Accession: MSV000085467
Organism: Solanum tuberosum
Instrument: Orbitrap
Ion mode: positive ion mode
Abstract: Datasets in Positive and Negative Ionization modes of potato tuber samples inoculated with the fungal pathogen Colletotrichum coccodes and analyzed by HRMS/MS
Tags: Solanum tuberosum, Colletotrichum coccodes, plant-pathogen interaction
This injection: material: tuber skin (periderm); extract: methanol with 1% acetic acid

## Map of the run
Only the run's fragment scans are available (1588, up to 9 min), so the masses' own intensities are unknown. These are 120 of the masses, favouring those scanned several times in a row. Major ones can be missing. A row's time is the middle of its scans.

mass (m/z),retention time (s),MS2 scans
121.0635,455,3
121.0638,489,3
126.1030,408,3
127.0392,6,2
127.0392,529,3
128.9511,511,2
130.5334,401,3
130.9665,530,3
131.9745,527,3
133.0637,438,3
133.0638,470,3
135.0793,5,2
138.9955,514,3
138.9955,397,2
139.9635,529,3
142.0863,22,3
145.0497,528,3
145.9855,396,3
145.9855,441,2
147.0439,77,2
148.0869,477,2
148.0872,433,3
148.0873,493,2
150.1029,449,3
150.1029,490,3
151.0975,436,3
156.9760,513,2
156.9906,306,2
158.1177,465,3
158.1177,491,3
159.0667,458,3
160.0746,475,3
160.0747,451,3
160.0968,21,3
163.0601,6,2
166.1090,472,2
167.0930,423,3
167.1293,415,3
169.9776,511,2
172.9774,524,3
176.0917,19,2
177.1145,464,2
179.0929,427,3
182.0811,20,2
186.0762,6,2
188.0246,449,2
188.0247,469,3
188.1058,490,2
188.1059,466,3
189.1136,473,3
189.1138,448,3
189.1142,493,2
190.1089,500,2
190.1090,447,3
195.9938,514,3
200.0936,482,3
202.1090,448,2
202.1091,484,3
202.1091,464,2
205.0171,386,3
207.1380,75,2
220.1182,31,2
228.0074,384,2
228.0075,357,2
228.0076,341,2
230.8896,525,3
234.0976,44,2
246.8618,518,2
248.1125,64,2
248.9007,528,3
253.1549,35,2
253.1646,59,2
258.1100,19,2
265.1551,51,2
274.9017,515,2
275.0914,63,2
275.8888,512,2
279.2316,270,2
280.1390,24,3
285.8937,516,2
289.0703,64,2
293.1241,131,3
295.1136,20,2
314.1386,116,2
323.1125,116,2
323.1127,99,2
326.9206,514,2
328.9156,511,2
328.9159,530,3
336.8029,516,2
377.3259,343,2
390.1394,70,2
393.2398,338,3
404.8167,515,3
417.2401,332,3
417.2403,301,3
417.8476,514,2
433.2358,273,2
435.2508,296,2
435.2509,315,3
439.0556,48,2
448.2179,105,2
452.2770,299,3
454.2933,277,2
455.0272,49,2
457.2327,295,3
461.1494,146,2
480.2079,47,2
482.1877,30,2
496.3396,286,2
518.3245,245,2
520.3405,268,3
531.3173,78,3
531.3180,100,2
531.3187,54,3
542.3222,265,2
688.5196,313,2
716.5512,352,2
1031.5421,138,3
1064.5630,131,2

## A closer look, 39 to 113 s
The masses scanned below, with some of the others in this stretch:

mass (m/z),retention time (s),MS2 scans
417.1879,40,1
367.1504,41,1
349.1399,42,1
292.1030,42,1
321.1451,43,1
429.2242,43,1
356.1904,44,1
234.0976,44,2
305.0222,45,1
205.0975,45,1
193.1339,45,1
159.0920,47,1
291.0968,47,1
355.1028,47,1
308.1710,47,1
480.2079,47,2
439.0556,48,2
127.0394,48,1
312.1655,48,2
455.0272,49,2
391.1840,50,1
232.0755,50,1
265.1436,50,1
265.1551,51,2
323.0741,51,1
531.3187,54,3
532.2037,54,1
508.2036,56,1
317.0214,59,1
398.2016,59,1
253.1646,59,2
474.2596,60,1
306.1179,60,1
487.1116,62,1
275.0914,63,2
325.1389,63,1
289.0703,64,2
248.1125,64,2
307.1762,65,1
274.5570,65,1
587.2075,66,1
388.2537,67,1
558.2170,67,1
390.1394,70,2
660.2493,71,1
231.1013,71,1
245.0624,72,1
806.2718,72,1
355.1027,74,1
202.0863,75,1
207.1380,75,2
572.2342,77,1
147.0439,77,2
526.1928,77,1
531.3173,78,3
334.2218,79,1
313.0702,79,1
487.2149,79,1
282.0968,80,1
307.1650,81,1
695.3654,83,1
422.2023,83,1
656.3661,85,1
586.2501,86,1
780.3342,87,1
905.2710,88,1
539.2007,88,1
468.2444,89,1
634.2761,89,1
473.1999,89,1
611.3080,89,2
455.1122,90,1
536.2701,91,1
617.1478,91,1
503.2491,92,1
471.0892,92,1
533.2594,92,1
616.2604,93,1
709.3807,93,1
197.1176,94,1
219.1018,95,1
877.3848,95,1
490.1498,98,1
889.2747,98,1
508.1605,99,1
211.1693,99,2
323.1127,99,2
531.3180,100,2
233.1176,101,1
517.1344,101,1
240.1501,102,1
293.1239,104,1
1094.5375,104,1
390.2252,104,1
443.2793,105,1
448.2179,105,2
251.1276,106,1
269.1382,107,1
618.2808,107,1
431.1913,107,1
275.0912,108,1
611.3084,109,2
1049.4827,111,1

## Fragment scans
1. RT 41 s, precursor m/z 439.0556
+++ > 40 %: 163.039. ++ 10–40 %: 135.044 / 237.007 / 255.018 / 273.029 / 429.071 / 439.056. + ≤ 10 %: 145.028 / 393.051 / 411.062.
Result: Probably not a sample metabolite as such: calcium adduct ion, CaC17H19O11+. Estimated probability 0.75.

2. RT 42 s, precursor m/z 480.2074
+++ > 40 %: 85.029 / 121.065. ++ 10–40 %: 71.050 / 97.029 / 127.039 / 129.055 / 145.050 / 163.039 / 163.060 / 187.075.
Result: [M+NH4]+ of C20H30O12; a weak lead is OCC1OC(OCCc2ccc(OC3OC(CO)C(O)C(O)C3O)cc2)C(O)C(O)C1O or something close to it. Estimated probability 0.52.
Peaks: 71.050 C4H7O+; 85.029 C4H5O2+; 97.029 C5H5O2+; 121.065 C8H9O+; 127.039 C6H7O3+; 129.055 C6H9O3+; 145.050 C6H9O4+; 163.039 C9H7O3+; 163.060 C6H11O5+; 187.075 C12H11O2+

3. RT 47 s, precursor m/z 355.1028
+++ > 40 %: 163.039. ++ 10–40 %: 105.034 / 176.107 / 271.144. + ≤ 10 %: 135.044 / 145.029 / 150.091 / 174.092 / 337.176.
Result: The ion is C16H19O9+. May be an in-source fragment. Estimated probability 1.00.
Peaks: 105.034 C7H5O+; 135.044 C8H7O2+; 145.029 C9H5O2+; 163.039 C9H7O3+

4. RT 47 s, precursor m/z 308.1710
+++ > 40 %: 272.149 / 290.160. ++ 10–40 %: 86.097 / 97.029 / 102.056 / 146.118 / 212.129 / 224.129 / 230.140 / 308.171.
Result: Level 3: related to the [M+H]+ ion of a known compound, CC(C)CC(NC(C=O)C(O)C(O)C(O)CO)C(=O)O, with +CH2 (+14.0157 Da). (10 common, 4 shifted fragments) Ion C13H26NO7+, neutral C13H25NO7. The formula is firmer than the structure.
Peaks: 86.097 C5H12N+; 97.029 C5H5O2+; 146.118 C7H16NO2+; 212.129 C11H18NO3+; 224.129 C12H18NO3+; 230.140 C11H20NO4+ loss of C2H6O3; 272.149 C13H22NO5+ loss of 2 H2O; 290.160 C13H24NO6+ loss of H2O; 308.171 precursor

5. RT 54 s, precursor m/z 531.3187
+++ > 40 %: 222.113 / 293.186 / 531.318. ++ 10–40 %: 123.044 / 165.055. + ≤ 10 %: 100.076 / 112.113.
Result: [M+H]+ of C28H42N4O6, probably Kukoamine A, O=C(CCc1ccc(O)c(O)c1)NCCCNCCCCNCCCNC(=O)CCc1ccc(O)c(O)c1. Estimated probability 0.82.
Ranked candidates for C28H42N4O6 [M+H]+: Kukoamine A, O=C(CCc1ccc(O)c(O)c1)NCCCNCCCCNCCCNC(=O)CCc1ccc(O)c(O)c1, p=0.82; Kukoamine B, NCCCN(CCCCNCCCNC(=O)CCc1ccc(O)c(O)c1)C(=O)CCc1ccc(O)c(O)c1, p=0.14; none of these, p=0.04
Peaks: 112.113 C7H14N+; 123.044 C7H7O2+ (*Cc1ccc(O)c(O)c1); 165.055 C9H9O3+ (*C(=O)CCc1ccc(O)c(O)c1); 222.113 C12H16NO3+ (*CCCNC(=O)CCc1ccc(O)c(O)c1); 293.186 C16H25N2O3+ (*CCCCNCCCNC(=O)CCc1ccc(O)c(O)c1); 531.318 precursor

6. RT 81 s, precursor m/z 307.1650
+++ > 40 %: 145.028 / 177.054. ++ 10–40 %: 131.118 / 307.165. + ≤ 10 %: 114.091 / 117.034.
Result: N-(4-acetamidobutyl)-3-(4-hydroxy-3-methoxyphenyl)prop-2-enamide, C16H22N2O4, [M+H]+, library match (level 2). SMILES COc1cc(C=CC(=O)NCCCCNC(C)=O)ccc1O.
Peaks: 114.091 C6H12NO+ (*CCCCNC(C)=O); 117.034 C8H5O+; 131.118 C6H15N2O+ (*NCCCCNC(C)=O); 145.028 C9H5O2+; 177.054 C10H9O3+ feruloyl acylium; 307.165 precursor

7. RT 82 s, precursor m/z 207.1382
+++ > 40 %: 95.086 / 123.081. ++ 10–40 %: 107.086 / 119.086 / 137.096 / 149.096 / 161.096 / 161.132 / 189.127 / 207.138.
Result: The ion is C13H19O2+. Estimated probability 1.00.
Ranked candidates for C13H18O2 [M+H]+: 4-Oxo-b-ionone, CC(=O)C=CC1=C(C)C(=O)CCC1(C)C, p=0.08; 3,5,5-trimethyl-4-[(E)-3-oxobut-1-enyl]cyclohex-2-en-1-one, CC(=O)C=CC1C(C)=CC(=O)CC1(C)C, p=0.05; none of these, p=0.87
Peaks: 95.086 C7H11+; 107.086 C8H11+; 119.086 C9H11+ loss of C4H8O2; 123.081 C8H11O+ loss of C5H8O; 137.096 C9H13O+ loss of C4H6O; 149.096 C10H13O+ loss of C3H6O; 161.096 C11H13O+ loss of C2H6O; 161.132 C12H17+ loss of CH2O2; 189.127 C13H17O+ loss of H2O; 207.138 precursor

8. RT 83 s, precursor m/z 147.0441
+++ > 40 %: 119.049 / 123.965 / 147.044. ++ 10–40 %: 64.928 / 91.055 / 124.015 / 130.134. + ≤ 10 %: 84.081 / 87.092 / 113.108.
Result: The ion is C9H7O2+.

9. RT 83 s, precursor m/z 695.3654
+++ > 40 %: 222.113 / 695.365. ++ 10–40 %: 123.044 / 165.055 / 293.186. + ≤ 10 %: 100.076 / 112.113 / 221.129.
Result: The ion is C37H51N4O9+. Estimated probability 0.99.
Peaks: 112.113 C7H14N+; 123.044 C7H7O2+; 165.055 C9H9O3+; 221.129 C12H17N2O2+; 222.113 C12H16NO3+; 293.186 C16H25N2O3+; 695.365 precursor

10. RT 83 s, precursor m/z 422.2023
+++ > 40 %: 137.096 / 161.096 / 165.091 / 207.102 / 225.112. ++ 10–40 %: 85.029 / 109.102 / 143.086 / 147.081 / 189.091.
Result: Likely formula C18H28O10 ([M+NH4]+, ion C18H32NO10+). Estimated probability 0.99.
Ranked candidates for C18H28O10 [M+NH4]+: CC(=CC=CCC(C)C(O)CC(=O)O)C(=O)OC1OC(CO)C(O)C(O)C1O, p=0.06; CC(=CC=CCC(C)C(CC(=O)O)OC1OC(CO)C(O)C(O)C1O)C(=O)O, p=0.04; none of these, p=0.90
Peaks: 85.029 C4H5O2+; 109.102 C8H13+; 137.096 C9H13O+; 143.086 C11H11+; 147.081 C10H11O+; 161.096 C11H13O+; 165.091 C10H13O2+; 189.091 C12H13O2+; 207.102 C12H15O3+; 225.112 C12H17O4+

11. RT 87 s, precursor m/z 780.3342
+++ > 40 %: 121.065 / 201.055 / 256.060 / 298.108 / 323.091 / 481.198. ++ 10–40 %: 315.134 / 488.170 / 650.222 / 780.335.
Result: Formula: undetermined. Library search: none.

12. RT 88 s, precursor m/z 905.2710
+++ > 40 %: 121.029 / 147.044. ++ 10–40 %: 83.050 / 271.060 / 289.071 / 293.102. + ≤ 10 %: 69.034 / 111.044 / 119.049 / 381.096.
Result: Likely formula C42H48O22 ([M+H]+, ion C42H49O22+). Estimated probability 0.94.
Peaks: 69.034 C4H5O+; 83.050 C5H7O+; 111.044 C6H7O2+; 119.049 C8H7O+; 121.029 C7H5O2+; 147.044 C9H7O2+; 271.060 C15H11O5+; 289.071 C15H13O6+; 293.102 C15H17O6+; 381.096 C21H17O7+

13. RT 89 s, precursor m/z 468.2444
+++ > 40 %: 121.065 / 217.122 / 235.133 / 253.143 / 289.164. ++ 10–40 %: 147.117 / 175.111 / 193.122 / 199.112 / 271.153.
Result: Likely formula C20H34O11 ([M+NH4]+, ion C20H38NO11+). Estimated probability 0.99.
Peaks: 121.065 C8H9O+; 147.117 C11H15+; 175.111 C12H15O+; 193.122 C12H17O2+; 199.112 C14H15O+; 217.122 C14H17O2+; 235.133 C14H19O3+; 253.143 C14H21O4+; 271.153 C14H23O5+; 289.164 C14H25O6+

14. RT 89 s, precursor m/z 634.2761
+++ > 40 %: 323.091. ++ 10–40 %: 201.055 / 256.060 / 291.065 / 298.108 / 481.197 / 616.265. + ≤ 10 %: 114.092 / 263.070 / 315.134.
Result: Likely formula C34H39N3O9 ([M+H]+, ion C34H40N3O9+). Estimated probability 0.94.
Ranked candidates for C34H39N3O9 [M+H]+: COc1cc(C2c3cc(O)c(OC)cc3C=C(C(=O)NCCCCNC(C)=O)C2C(=O)NCC(O)c2ccc(O)cc2)ccc1O (in silico), p=0.11; none of these, p=0.89
Peaks: 114.092 C6H12NO+; 201.055 C12H9O3+; 256.060 C14H10NO4+; 291.065 C18H11O4+; 298.108 C17H16NO4+; 315.134 C17H19N2O4+; 323.091 C19H15O5+; 481.197 C26H29N2O7+; 616.265 C34H38N3O8+ loss of H2O

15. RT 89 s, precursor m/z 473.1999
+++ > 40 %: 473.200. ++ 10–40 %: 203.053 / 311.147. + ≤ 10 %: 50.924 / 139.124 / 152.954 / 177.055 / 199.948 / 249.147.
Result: Elutes with scan 13, and the two masses fit one molecule, C20H34O11, as [M+NH4]+ there and [M+Na]+ here. The ion is then C20H34NaO11+.
Peaks: 177.055 C10H9O3+; 203.053 C6H12NaO6+; 249.147 C13H22NaO3+; 311.147 C14H24NaO6+; 473.200 precursor

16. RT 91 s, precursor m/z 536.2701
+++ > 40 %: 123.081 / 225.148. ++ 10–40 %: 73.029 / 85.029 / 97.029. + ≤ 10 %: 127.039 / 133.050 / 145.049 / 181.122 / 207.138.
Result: Likely formula C24H38O12 ([M+NH4]+, ion C24H42NO12+). Estimated probability 0.97.
Peaks: 73.029 C3H5O2+; 85.029 C4H5O2+; 97.029 C5H5O2+; 123.081 C8H11O+; 127.039 C6H7O3+; 133.050 C5H9O4+; 145.049 C6H9O4+; 181.122 C11H17O2+; 207.138 C13H19O2+; 225.148 C13H21O3+

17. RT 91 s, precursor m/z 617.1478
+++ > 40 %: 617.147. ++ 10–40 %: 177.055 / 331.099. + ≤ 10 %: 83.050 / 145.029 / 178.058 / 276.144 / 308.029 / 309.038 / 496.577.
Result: [M+Na]+ of C27H30O15: kaempferol-3-O-rutinoside, CC1OC(OCC2OC(Oc3c(-c4ccc(O)cc4)oc4cc(O)cc(O)c4c3=O)C(O)C(O)C2O)C(O)C(O)C1O, or an isomer much like it. Estimated probability 0.93. Class: Flavonoids.
Ranked candidates for C27H30O15 [M+Na]+: kaempferol-3-O-rutinoside, CC1OC(OCC2OC(Oc3c(-c4ccc(O)cc4)oc4cc(O)cc(O)c4c3=O)C(O)C(O)C2O)C(O)C(O)C1O, p=0.45; Kaempferol-7-O-neohesperidoside, CC1OC(OC2C(Oc3c(-c4ccc(O)cc4)oc4cc(O)cc(O)c4c3=O)OC(CO)C(O)C2O)C(O)C(O)C1O, p=0.07; Multiflorin B, CC1OC(Oc2c(-c3ccc(O)cc3)oc3cc(O)cc(O)c3c2=O)C(O)C(O)C1OC1OC(CO)C(O)C(O)C1O, p=0.05; kaempfenol-3-rham(4)-gluc, CC1OC(OC2C(CO)OC(Oc3c(-c4ccc(O)cc4)oc4cc(O)cc(O)c4c3=O)C(O)C2O)C(O)C(O)C1O, p=0.03; none of these, p=0.40
Peaks: 83.050 C5H7O+; 145.029 C9H5O2+; 177.055 C10H9O3+; 308.029 C15H9NaO6+•; 309.038 C15H10NaO6+; 331.099 C12H20NaO9+; 617.147 precursor

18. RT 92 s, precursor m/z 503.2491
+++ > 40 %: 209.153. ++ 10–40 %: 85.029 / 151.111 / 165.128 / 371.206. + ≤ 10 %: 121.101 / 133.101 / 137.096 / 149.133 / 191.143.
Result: Likely formula C24H38O11 ([M+H]+, ion C24H39O11+). Estimated probability 0.95.
Peaks: 85.029 C4H5O2+; 121.101 C9H13+; 133.101 C10H13+; 137.096 C9H13O+; 149.133 C11H17+; 151.111 C10H15O+; 165.128 C11H17O+; 191.143 C13H19O+; 209.153 C13H21O2+; 371.206 C19H31O7+

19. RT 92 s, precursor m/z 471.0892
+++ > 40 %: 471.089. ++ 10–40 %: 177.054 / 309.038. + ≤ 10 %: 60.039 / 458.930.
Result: Likely formula C21H20O11 ([M+Na]+, ion C21H20NaO11+). Estimated probability 0.70.
Ranked candidates for C21H20O11 [M+Na]+: Maritimetin-6-O-glucoside, O=C1C(=Cc2ccc(O)c(O)c2)Oc2c1ccc(OC1OC(CO)C(O)C(O)C1O)c2O, p=0.11; aureusidin 6-O-beta-glucoside, O=C1C(=Cc2ccc(O)c(O)c2)Oc2cc(OC3OC(CO)C(O)C(O)C3O)cc(O)c21, p=0.05; O=C1C(=Cc2ccc(O)c(O)c2)Oc2cc(O)cc(OC3OC(CO)C(O)C(O)C3O)c21, p=0.03; none of these, p=0.81
Peaks: 177.054 C10H9O3+; 309.038 C15H10NaO6+; 471.089 precursor

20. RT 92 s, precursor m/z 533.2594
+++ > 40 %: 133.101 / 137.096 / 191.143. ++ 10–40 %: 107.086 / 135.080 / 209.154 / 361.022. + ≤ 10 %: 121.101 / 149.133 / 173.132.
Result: [M+H]+ of C25H40O12; a weak lead is CC1=CC(=O)CC(C)(C)C1C=CC(C)OC1OC(CO)C(O)C(O)C1OC1OC(CO)C(O)C(O)C1O or something close to it. Estimated probability 0.51. Class: Fatty Acyls.
Ranked candidates for C25H40O12 [M+H]+: CC1=CC(=O)CC(C)(C)C1C=CC(C)OC1OC(CO)C(O)C(O)C1OC1OC(CO)C(O)C(O)C1O, p=0.12; CC1=CC(=O)CC(C)(C)C1C=CC(C)OC1OC(COC2OC(CO)C(O)C(O)C2O)C(O)C(O)C1O, p=0.11; none of these, p=0.77
Peaks: 107.086 C8H11+; 121.101 C9H13+; 133.101 C10H13+; 135.080 C9H11O+; 137.096 C9H13O+; 149.133 C11H17+; 191.143 C13H19O+; 209.154 C13H21O2+

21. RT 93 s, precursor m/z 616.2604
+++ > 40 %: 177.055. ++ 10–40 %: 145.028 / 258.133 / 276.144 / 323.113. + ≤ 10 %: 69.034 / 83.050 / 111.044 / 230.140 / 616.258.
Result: The ion is C28H42NO14+. Estimated probability 0.95.
Peaks: 69.034 C4H5O+; 83.050 C5H7O+; 111.044 C6H7O2+; 145.028 C9H5O2+; 177.055 C10H9O3+; 230.140 C11H20NO4+; 258.133 C12H20NO5+; 276.144 C12H22NO6+; 323.113 C16H19O7+; 616.258 precursor

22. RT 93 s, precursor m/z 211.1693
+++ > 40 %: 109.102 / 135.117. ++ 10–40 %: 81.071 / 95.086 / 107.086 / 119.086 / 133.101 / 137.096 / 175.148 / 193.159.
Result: The ion is C13H23O2+. Estimated probability 1.00.
Peaks: 81.071 C6H9+; 95.086 C7H11+; 107.086 C8H11+; 109.102 C8H13+; 133.101 C10H13+; 135.117 C10H15+ loss of C3H8O2; 137.096 C9H13O+ loss of C4H10O; 175.148 C13H19+ loss of 2 H2O; 193.159 C13H21O+ loss of H2O

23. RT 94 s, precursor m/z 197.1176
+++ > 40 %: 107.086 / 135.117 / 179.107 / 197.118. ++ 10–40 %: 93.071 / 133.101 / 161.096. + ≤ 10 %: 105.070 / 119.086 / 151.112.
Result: Level 2: Loliolide | C11H16O3 | [M+H]+ | C12(C)CC(O)CC(C)(C)C1=CC(=O)O2 No standard was run, so an isomer is possible.
Peaks: 93.071 C7H9+; 105.070 C8H9+ loss of C3H8O3; 107.086 C8H11+ loss of C3H6O3; 119.086 C9H11+ loss of C2H6O3; 133.101 C10H13+ loss of CH2O2 + H2O; 135.117 C10H15+ loss of CH2O3; 151.112 C10H15O+ loss of CH2O2; 161.096 C11H13O+ loss of 2 H2O; 179.107 C11H15O2+ loss of H2O; 197.118 precursor

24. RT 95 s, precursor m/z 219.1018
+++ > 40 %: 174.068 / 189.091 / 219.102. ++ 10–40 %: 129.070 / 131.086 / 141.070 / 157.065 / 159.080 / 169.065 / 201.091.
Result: The ion is C13H15O3+. Estimated probability 1.00.
Peaks: 129.070 C10H9+ loss of C3H6O3; 131.086 C10H11+ loss of C3H4O3; 141.070 C11H9+ loss of C2H6O3; 157.065 C11H9O+ loss of C2H6O2; 159.080 C11H11O+ loss of C2H4O2; 169.065 C12H9O+; 174.068 C11H10O2+•; 189.091 C12H13O2+ loss of CH2O; 201.091 C13H13O2+ loss of H2O; 219.102 precursor

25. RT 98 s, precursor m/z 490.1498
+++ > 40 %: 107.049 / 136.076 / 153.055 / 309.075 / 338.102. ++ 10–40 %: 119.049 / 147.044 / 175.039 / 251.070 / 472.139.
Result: The ion is C27H24NO8+. Estimated probability 0.91.
Peaks: 107.049 C7H7O+; 119.049 C8H7O+; 136.076 C8H10NO+; 147.044 C9H7O2+; 153.055 C8H9O3+; 175.039 C10H7O3+; 251.070 C16H11O3+; 309.075 C18H13O5+; 338.102 C19H16NO5+; 472.139 C27H22NO7+ loss of H2O

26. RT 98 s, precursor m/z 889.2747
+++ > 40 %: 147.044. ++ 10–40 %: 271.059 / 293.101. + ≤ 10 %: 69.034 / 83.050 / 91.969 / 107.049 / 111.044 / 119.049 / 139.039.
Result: Fragments with one fitting formula: 83.050 C5H7O+, 69.034 C4H5O+. Formula: undetermined. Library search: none.

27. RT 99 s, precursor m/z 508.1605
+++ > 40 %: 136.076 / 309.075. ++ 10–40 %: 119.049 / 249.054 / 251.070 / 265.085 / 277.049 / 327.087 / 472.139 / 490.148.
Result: Likely formula C27H25NO9 ([M+H]+, ion C27H26NO9+). Estimated probability 0.91.
Peaks: 119.049 C8H7O+; 136.076 C8H10NO+; 249.054 C16H9O3+; 251.070 C16H11O3+; 277.049 C17H9O4+; 309.075 C18H13O5+; 327.087 C18H15O6+; 472.139 C27H22NO7+ loss of 2 H2O; 490.148 C27H24NO8+ loss of H2O

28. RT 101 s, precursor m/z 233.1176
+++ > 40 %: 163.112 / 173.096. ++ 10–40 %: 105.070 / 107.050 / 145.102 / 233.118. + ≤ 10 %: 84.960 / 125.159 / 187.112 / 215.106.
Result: The ion is C14H17O3+. Estimated probability 1.00.
Peaks: 105.070 C8H9+; 107.050 C7H7O+; 145.102 C11H13+ loss of C3H4O3; 163.112 C11H15O+ loss of C3H2O2; 173.096 C12H13O+ loss of C2H4O2; 187.112 C13H15O+ loss of CH2O2; 215.106 C14H15O2+ loss of H2O; 233.118 precursor

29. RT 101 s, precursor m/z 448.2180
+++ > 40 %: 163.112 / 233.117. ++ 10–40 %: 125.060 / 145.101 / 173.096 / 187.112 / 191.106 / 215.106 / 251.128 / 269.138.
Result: Likely formula C20H30O10 ([M+NH4]+, ion C20H34NO10+). Estimated probability 0.99.
Ranked candidates for C20H30O10 [M+NH4]+: CC(C=CC(=O)O)=CC=CCC(OC1OC(CO)C(O)C(O)C1O)C(C)CC(=O)O, p=0.41; none of these, p=0.59
Peaks: 125.060 C7H9O2+; 145.101 C11H13+; 163.112 C11H15O+; 173.096 C12H13O+; 187.112 C13H15O+; 191.106 C12H15O2+; 215.106 C14H15O2+; 233.117 C14H17O3+; 251.128 C14H19O4+; 269.138 C14H21O5+

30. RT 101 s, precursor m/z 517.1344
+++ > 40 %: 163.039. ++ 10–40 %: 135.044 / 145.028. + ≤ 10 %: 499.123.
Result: [M+H]+ of C25H24O12: Isochlorogenic acid A, O=C(C=Cc1ccc(O)c(O)c1)OC1CC(O)(C(=O)O)CC(OC(=O)C=Cc2ccc(O)c(O)c2)C1O, or an isomer much like it. Estimated probability 0.95.
Ranked candidates for C25H24O12 [M+H]+: Isochlorogenic acid A, O=C(C=Cc1ccc(O)c(O)c1)OC1CC(O)(C(=O)O)CC(OC(=O)C=Cc2ccc(O)c(O)c2)C1O, p=0.42; 3,4-di-O-caffeoylquinic acid, O=C(C=Cc1ccc(O)c(O)c1)OC1CC(O)(C(=O)O)CC(O)C1OC(=O)C=Cc1ccc(O)c(O)c1, p=0.17; Cynarin, O=C(C=Cc1ccc(O)c(O)c1)OC1CC(OC(=O)C=Cc2ccc(O)c(O)c2)(C(=O)O)CC(O)C1O, p=0.13; 1,4-Dicaffeoylquinic acid, O=C(C=Cc1ccc(O)c(O)c1)OC1C(O)CC(OC(=O)C=Cc2ccc(O)c(O)c2)(C(=O)O)CC1O, p=0.06; none of these, p=0.22
Peaks: 135.044 C8H7O2+; 145.028 C9H5O2+; 163.039 C9H7O3+; 499.123 C25H23O11+ loss of H2O

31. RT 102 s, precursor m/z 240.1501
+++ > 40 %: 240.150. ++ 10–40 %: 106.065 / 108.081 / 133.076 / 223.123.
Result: C15H17N3, seen as [M+H]+; assigned to Ditolylguanidine, Cc1ccccc1N=C(N)Nc1ccccc1C. Estimated probability 0.95.
Ranked candidates for C15H17N3 [M+H]+: Ditolylguanidine, Cc1ccccc1N=C(N)Nc1ccccc1C, p=0.95; none of these, p=0.05
Peaks: 106.065 C7H8N+ (*Nc1ccccc1C); 108.081 C7H10N+ (*Nc1ccccc1C); 133.076 C8H9N2+ (*C(N)=Nc1ccccc1C); 223.123 C15H15N2+ loss of NH3; 240.150 precursor

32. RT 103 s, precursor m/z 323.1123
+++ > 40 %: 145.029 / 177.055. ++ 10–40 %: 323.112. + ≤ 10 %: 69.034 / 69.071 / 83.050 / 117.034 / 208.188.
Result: [M+H-H2O]+ of C16H20O8; a weak lead is COc1cc(C=CC(=O)OC2C(C)OC(O)C(O)C2O)ccc1O or something close to it. Estimated probability 0.52.
Ranked candidates for C16H20O8 [M+H-H2O]+: COc1cc(C=CC(=O)OC2C(C)OC(O)C(O)C2O)ccc1O, p=0.40; COc1cc(C=CC(=O)OC2C(O)C(C)OC(O)C2O)ccc1O, p=0.06; COc1cc(C=CC(=O)OC2C(O)OC(C)C(O)C2O)ccc1O, p=0.06; none of these, p=0.48
Peaks: 69.034 C4H5O+; 83.050 C5H7O+; 117.034 C8H5O+; 145.029 C9H5O2+; 177.055 C10H9O3+; 323.112 precursor

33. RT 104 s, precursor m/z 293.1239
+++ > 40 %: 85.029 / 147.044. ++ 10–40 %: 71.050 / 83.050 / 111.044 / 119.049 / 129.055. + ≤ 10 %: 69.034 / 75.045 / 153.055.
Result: Ion formula probably C12H21O8+. A better scan would help confirm this. Estimated probability 0.72.
Ranked candidates for C12H22O9 [M+H-H2O]+: alpha-Rha-(1->2)-Rha, CC1OC(OC2C(O)OC(C)C(O)C2O)C(O)C(O)C1O, p=0.14; none of these, p=0.86
Peaks: 69.034 C4H5O+; 71.050 C4H7O+; 75.045 C3H7O2+; 83.050 C5H7O+; 85.029 C4H5O2+; 111.044 C6H7O2+; 119.049 C8H7O+; 129.055 C6H9O3+; 147.044 C9H7O2+; 153.055 C8H9O3+

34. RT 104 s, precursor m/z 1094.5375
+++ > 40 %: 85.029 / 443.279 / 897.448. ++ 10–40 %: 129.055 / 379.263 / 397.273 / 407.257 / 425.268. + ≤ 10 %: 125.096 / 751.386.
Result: Likely formula C51H80O24 ([M+NH4]+, ion C51H84NO24+). Estimated probability 0.92. Class: Steroids and steroid derivatives.
Peaks: 85.029 C4H5O2+; 125.096 C8H13O+; 129.055 C6H9O3+; 379.263 C26H35O2+; 397.273 C26H37O3+; 425.268 C27H37O4+; 443.279 C27H39O5+; 897.448 C45H69O18+

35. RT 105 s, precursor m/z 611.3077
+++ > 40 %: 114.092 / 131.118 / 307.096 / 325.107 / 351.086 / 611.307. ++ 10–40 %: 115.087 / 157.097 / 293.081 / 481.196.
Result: Likely formula C32H42N4O8 ([M+H]+, ion C32H43N4O8+). Estimated probability 0.93.
Ranked candidates for C32H42N4O8 [M+H]+: COc1cc(C2Oc3c(OC)cc(C=CC(=O)NCCCCNC(C)=O)cc3C2C(=O)NCCCCNC(C)=O)ccc1O (in silico), p=0.22; none of these, p=0.78
Peaks: 114.092 C6H12NO+; 115.087 C5H11N2O+; 131.118 C6H15N2O+; 157.097 C7H13N2O2+; 293.081 C18H13O4+; 307.096 C19H15O4+; 325.107 C19H17O5+; 351.086 C20H15O6+; 481.196 C26H29N2O7+; 611.307 precursor

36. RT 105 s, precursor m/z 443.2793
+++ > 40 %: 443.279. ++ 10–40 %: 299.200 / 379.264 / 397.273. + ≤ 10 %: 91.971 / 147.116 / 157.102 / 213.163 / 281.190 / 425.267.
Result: The ion is C27H39O5+. Estimated probability 0.97.
Peaks: 147.116 C11H15+; 157.102 C12H13+; 281.190 C20H25O+; 299.200 C20H27O2+; 379.264 C26H35O2+ loss of CH2O2 + H2O; 397.273 C26H37O3+ loss of CH2O2; 443.279 precursor

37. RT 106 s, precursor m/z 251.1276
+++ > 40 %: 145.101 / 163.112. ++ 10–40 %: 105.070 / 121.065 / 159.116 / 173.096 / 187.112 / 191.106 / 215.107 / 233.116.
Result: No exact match. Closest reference: Dihydroartemisinin, CC1CCC2C(C)C(O)OC3OC4(C)CCC1C32OO4 ([M+H-H2O]+ 267.1591), shifted by -16.0313 (-CH4). 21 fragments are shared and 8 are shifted. Ion formula C14H19O4+. The scaffold is a hypothesis.
Peaks: 105.070 C8H9+; 121.065 C8H9O+; 145.101 C11H13+; 163.112 C11H15O+ loss of C3H4O3; 173.096 C12H13O+ loss of C2H6O3; 187.112 C13H15O+ loss of CH2O2 + H2O; 191.106 C12H15O2+ loss of C2H4O2; 215.107 C14H15O2+ loss of 2 H2O

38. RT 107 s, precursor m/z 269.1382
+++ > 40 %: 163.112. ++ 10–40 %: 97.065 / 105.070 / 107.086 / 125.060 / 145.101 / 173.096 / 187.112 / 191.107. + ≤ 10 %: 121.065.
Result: The ion is C14H21O5+. Estimated probability 1.00.
Peaks: 97.065 C6H9O+; 105.070 C8H9+; 107.086 C8H11+; 121.065 C8H9O+; 125.060 C7H9O2+; 145.101 C11H13+; 163.112 C11H15O+; 173.096 C12H13O+; 187.112 C13H15O+; 191.107 C12H15O2+ loss of C2H6O3

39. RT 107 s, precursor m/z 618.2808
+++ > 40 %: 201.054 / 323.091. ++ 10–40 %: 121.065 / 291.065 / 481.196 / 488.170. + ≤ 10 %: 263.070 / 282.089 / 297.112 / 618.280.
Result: Likely formula C34H39N3O8 ([M+H]+, ion C34H40N3O8+). Estimated probability 0.99.
Peaks: 121.065 C8H9O+; 201.054 C12H9O3+; 263.070 C17H11O3+; 282.089 C15H12N3O3+; 297.112 C18H17O4+; 323.091 C19H15O5+; 481.196 C26H29N2O7+; 488.170 C28H26NO7+; 618.280 precursor

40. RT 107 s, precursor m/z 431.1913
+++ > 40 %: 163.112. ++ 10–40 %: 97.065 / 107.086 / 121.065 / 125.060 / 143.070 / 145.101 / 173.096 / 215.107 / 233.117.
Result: Elutes with scan 29, and the two masses fit one molecule, C20H30O10, as [M+NH4]+ there and [M+H]+ here. The ion is then C20H31O10+.
Ranked candidates for C20H30O10 [M+H]+: CC(C=CC(=O)O)=CC=CCC(OC1OC(CO)C(O)C(O)C1O)C(C)CC(=O)O, p=0.44; none of these, p=0.56
Peaks: 97.065 C6H9O+; 107.086 C8H11+; 121.065 C8H9O+; 125.060 C7H9O2+; 143.070 C7H11O3+; 145.101 C11H13+; 163.112 C11H15O+; 173.096 C12H13O+; 215.107 C14H15O2+; 233.117 C14H17O3+

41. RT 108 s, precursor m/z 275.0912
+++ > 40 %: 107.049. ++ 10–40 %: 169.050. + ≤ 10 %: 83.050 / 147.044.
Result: C15H14O5, seen as [M+H]+; assigned to phloretin, O=C(CCc1ccc(O)cc1)c1c(O)cc(O)cc1O. Estimated probability 0.92.
Ranked candidates for C15H14O5 [M+H]+: phloretin, O=C(CCc1ccc(O)cc1)c1c(O)cc(O)cc1O, p=0.92; none of these, p=0.08
Peaks: 83.050 C5H7O+; 107.049 C7H7O+ hydroxybenzyl; 147.044 C9H7O2+; 169.050 C8H9O4+ (*CC(=O)c1c(O)cc(O)cc1O)

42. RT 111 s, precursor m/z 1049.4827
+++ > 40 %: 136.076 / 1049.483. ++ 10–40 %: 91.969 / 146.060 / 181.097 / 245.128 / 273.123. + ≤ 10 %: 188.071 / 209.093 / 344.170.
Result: Likely formula C52H64N12O12 ([M+H]+, ion C52H65N12O12+). Estimated probability 0.91.
Peaks: 136.076 C8H10NO+; 146.060 C9H8NO+; 181.097 C9H13N2O2+; 188.071 C11H10NO2+; 209.093 C10H13N2O3+; 245.128 C14H17N2O2+; 273.123 C15H17N2O3+; 344.170 C16H26NO7+; 1049.483 precursor

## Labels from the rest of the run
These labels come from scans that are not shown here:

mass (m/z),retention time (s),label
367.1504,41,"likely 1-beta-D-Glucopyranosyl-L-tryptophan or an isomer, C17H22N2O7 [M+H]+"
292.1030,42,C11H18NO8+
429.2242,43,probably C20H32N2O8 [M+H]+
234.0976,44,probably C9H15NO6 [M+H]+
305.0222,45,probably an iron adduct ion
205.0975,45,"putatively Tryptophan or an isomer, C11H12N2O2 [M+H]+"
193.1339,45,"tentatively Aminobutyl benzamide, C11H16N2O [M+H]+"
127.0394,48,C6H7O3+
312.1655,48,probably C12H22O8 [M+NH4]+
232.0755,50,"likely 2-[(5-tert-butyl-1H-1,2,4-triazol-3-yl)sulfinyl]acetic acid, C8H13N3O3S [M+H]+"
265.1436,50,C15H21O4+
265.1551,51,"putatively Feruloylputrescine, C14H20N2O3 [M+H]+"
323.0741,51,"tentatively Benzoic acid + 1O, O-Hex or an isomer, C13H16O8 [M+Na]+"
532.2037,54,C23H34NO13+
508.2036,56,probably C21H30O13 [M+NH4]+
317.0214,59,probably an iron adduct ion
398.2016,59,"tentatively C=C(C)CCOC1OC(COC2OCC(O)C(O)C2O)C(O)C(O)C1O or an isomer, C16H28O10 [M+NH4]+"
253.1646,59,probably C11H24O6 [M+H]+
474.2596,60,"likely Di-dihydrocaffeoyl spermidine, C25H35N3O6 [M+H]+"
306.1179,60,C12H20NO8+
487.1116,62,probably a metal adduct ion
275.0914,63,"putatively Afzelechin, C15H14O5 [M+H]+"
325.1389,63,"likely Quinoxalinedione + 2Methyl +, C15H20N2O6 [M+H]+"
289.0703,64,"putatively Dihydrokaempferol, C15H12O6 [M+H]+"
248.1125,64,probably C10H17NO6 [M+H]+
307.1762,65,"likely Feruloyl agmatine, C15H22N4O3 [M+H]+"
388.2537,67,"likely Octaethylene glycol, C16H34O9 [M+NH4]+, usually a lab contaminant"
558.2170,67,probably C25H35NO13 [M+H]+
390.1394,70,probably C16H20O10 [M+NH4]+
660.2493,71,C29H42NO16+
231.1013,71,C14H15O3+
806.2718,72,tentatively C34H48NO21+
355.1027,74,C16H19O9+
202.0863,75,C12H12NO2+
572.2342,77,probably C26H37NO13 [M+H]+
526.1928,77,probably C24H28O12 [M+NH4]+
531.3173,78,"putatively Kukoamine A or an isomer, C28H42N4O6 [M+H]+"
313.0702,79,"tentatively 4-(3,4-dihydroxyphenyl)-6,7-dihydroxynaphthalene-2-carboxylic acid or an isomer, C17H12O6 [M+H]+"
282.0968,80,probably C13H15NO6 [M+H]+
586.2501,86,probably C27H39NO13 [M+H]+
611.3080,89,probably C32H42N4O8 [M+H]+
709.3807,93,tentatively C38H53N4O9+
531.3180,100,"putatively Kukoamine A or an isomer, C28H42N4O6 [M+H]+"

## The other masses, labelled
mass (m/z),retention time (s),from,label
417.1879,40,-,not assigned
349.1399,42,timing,probably [M+H-H2O]+ of the molecule that gives 367.1504 (likely 1-beta-D-Glucopyranosyl-L-tryptophan or an isomer)
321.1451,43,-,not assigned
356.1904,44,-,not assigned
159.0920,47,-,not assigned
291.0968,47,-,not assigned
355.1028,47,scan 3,C16H19O9+
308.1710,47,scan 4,probably C13H25NO7 [M+H]+
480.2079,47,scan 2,"tentatively OCC1OC(OCCc2ccc(OC3OC(CO)C(O)C(O)C3O)cc2)C(O)C(O)C1O or an isomer, C20H30O12 [M+NH4]+"
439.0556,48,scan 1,probably a calcium adduct ion
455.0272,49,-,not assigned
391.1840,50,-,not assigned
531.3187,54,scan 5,"likely Kukoamine A, C28H42N4O6 [M+H]+"
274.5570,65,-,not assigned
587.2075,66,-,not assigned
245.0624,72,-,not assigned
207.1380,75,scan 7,C13H19O2+
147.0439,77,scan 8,probably C9H7O2+
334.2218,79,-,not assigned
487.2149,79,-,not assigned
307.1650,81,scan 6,"putatively N-(4-acetamidobutyl)-3-(4-hydroxy-3-methoxyphenyl)prop-2-enamide, C16H22N2O4 [M+H]+"
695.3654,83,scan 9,C37H51N4O9+
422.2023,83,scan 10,probably C18H28O10 [M+NH4]+
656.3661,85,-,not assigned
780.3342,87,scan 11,not assigned
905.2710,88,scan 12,probably C42H48O22 [M+H]+
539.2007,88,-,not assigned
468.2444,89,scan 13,probably C20H34O11 [M+NH4]+
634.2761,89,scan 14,probably C34H39N3O9 [M+H]+
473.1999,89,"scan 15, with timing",probably [M+Na]+ of the molecule that gives 468.2444 (C20H34O11)
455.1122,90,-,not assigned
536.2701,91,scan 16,probably C24H38O12 [M+NH4]+
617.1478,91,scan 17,"kaempferol-3-O-rutinoside or an isomer, C27H30O15 [M+Na]+"
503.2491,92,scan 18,probably C24H38O11 [M+H]+
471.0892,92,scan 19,probably C21H20O11 [M+Na]+
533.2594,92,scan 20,"tentatively CC1=CC(=O)CC(C)(C)C1C=CC(C)OC1OC(CO)C(O)C(O)C1OC1OC(CO)C(O)C(O)C1O or an isomer, C25H40O12 [M+H]+"
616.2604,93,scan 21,C28H42NO14+
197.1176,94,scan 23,"putatively Loliolide, C11H16O3 [M+H]+"
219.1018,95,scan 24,C13H15O3+
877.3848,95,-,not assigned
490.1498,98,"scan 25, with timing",probably [M+H-H2O]+ of the molecule that gives 508.1605 (C27H25NO9)
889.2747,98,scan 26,not assigned
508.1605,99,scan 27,probably C27H25NO9 [M+H]+
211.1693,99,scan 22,C13H23O2+
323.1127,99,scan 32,"tentatively COc1cc(C=CC(=O)OC2C(C)OC(O)C(O)C2O)ccc1O or an isomer, C16H20O8 [M+H-H2O]+"
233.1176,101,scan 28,C14H17O3+
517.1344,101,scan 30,"Isochlorogenic acid A or an isomer, C25H24O12 [M+H]+"
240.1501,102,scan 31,"Ditolylguanidine, C15H17N3 [M+H]+, usually a lab contaminant"
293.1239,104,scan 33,tentatively C12H21O8+
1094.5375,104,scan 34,probably C51H80O24 [M+NH4]+
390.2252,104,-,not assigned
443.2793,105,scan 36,C27H39O5+
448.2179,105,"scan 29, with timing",probably [M+NH4]+ of the molecule that gives 431.1913 (C20H30O10)
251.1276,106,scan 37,C14H19O4+
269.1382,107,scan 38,C14H21O5+
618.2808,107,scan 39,probably C34H39N3O8 [M+H]+
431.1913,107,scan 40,probably C20H30O10 [M+H]+
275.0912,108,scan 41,"phloretin, C15H14O5 [M+H]+"
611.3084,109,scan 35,probably C32H42N4O8 [M+H]+
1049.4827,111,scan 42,probably C52H64N12O12 [M+H]+

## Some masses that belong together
- At 41 s, 2 masses probably come from one molecule, likely 1-beta-D-Glucopyranosyl-L-tryptophan or an isomer (C17H22N2O7): 367.1504 [M+H]+ and 349.1399 [M+H-H2O]+.
- At 89 s, 2 masses probably come from one molecule, C20H34O11: 468.2444 [M+NH4]+ and 473.1999 [M+Na]+.
- At 99 s, 2 masses probably come from one molecule, C27H25NO9: 508.1605 [M+H]+ and 490.1498 [M+H-H2O]+.
- At 107 s, 2 masses probably come from one molecule, C20H30O10: 431.1913 [M+H]+ and 448.2179 [M+NH4]+.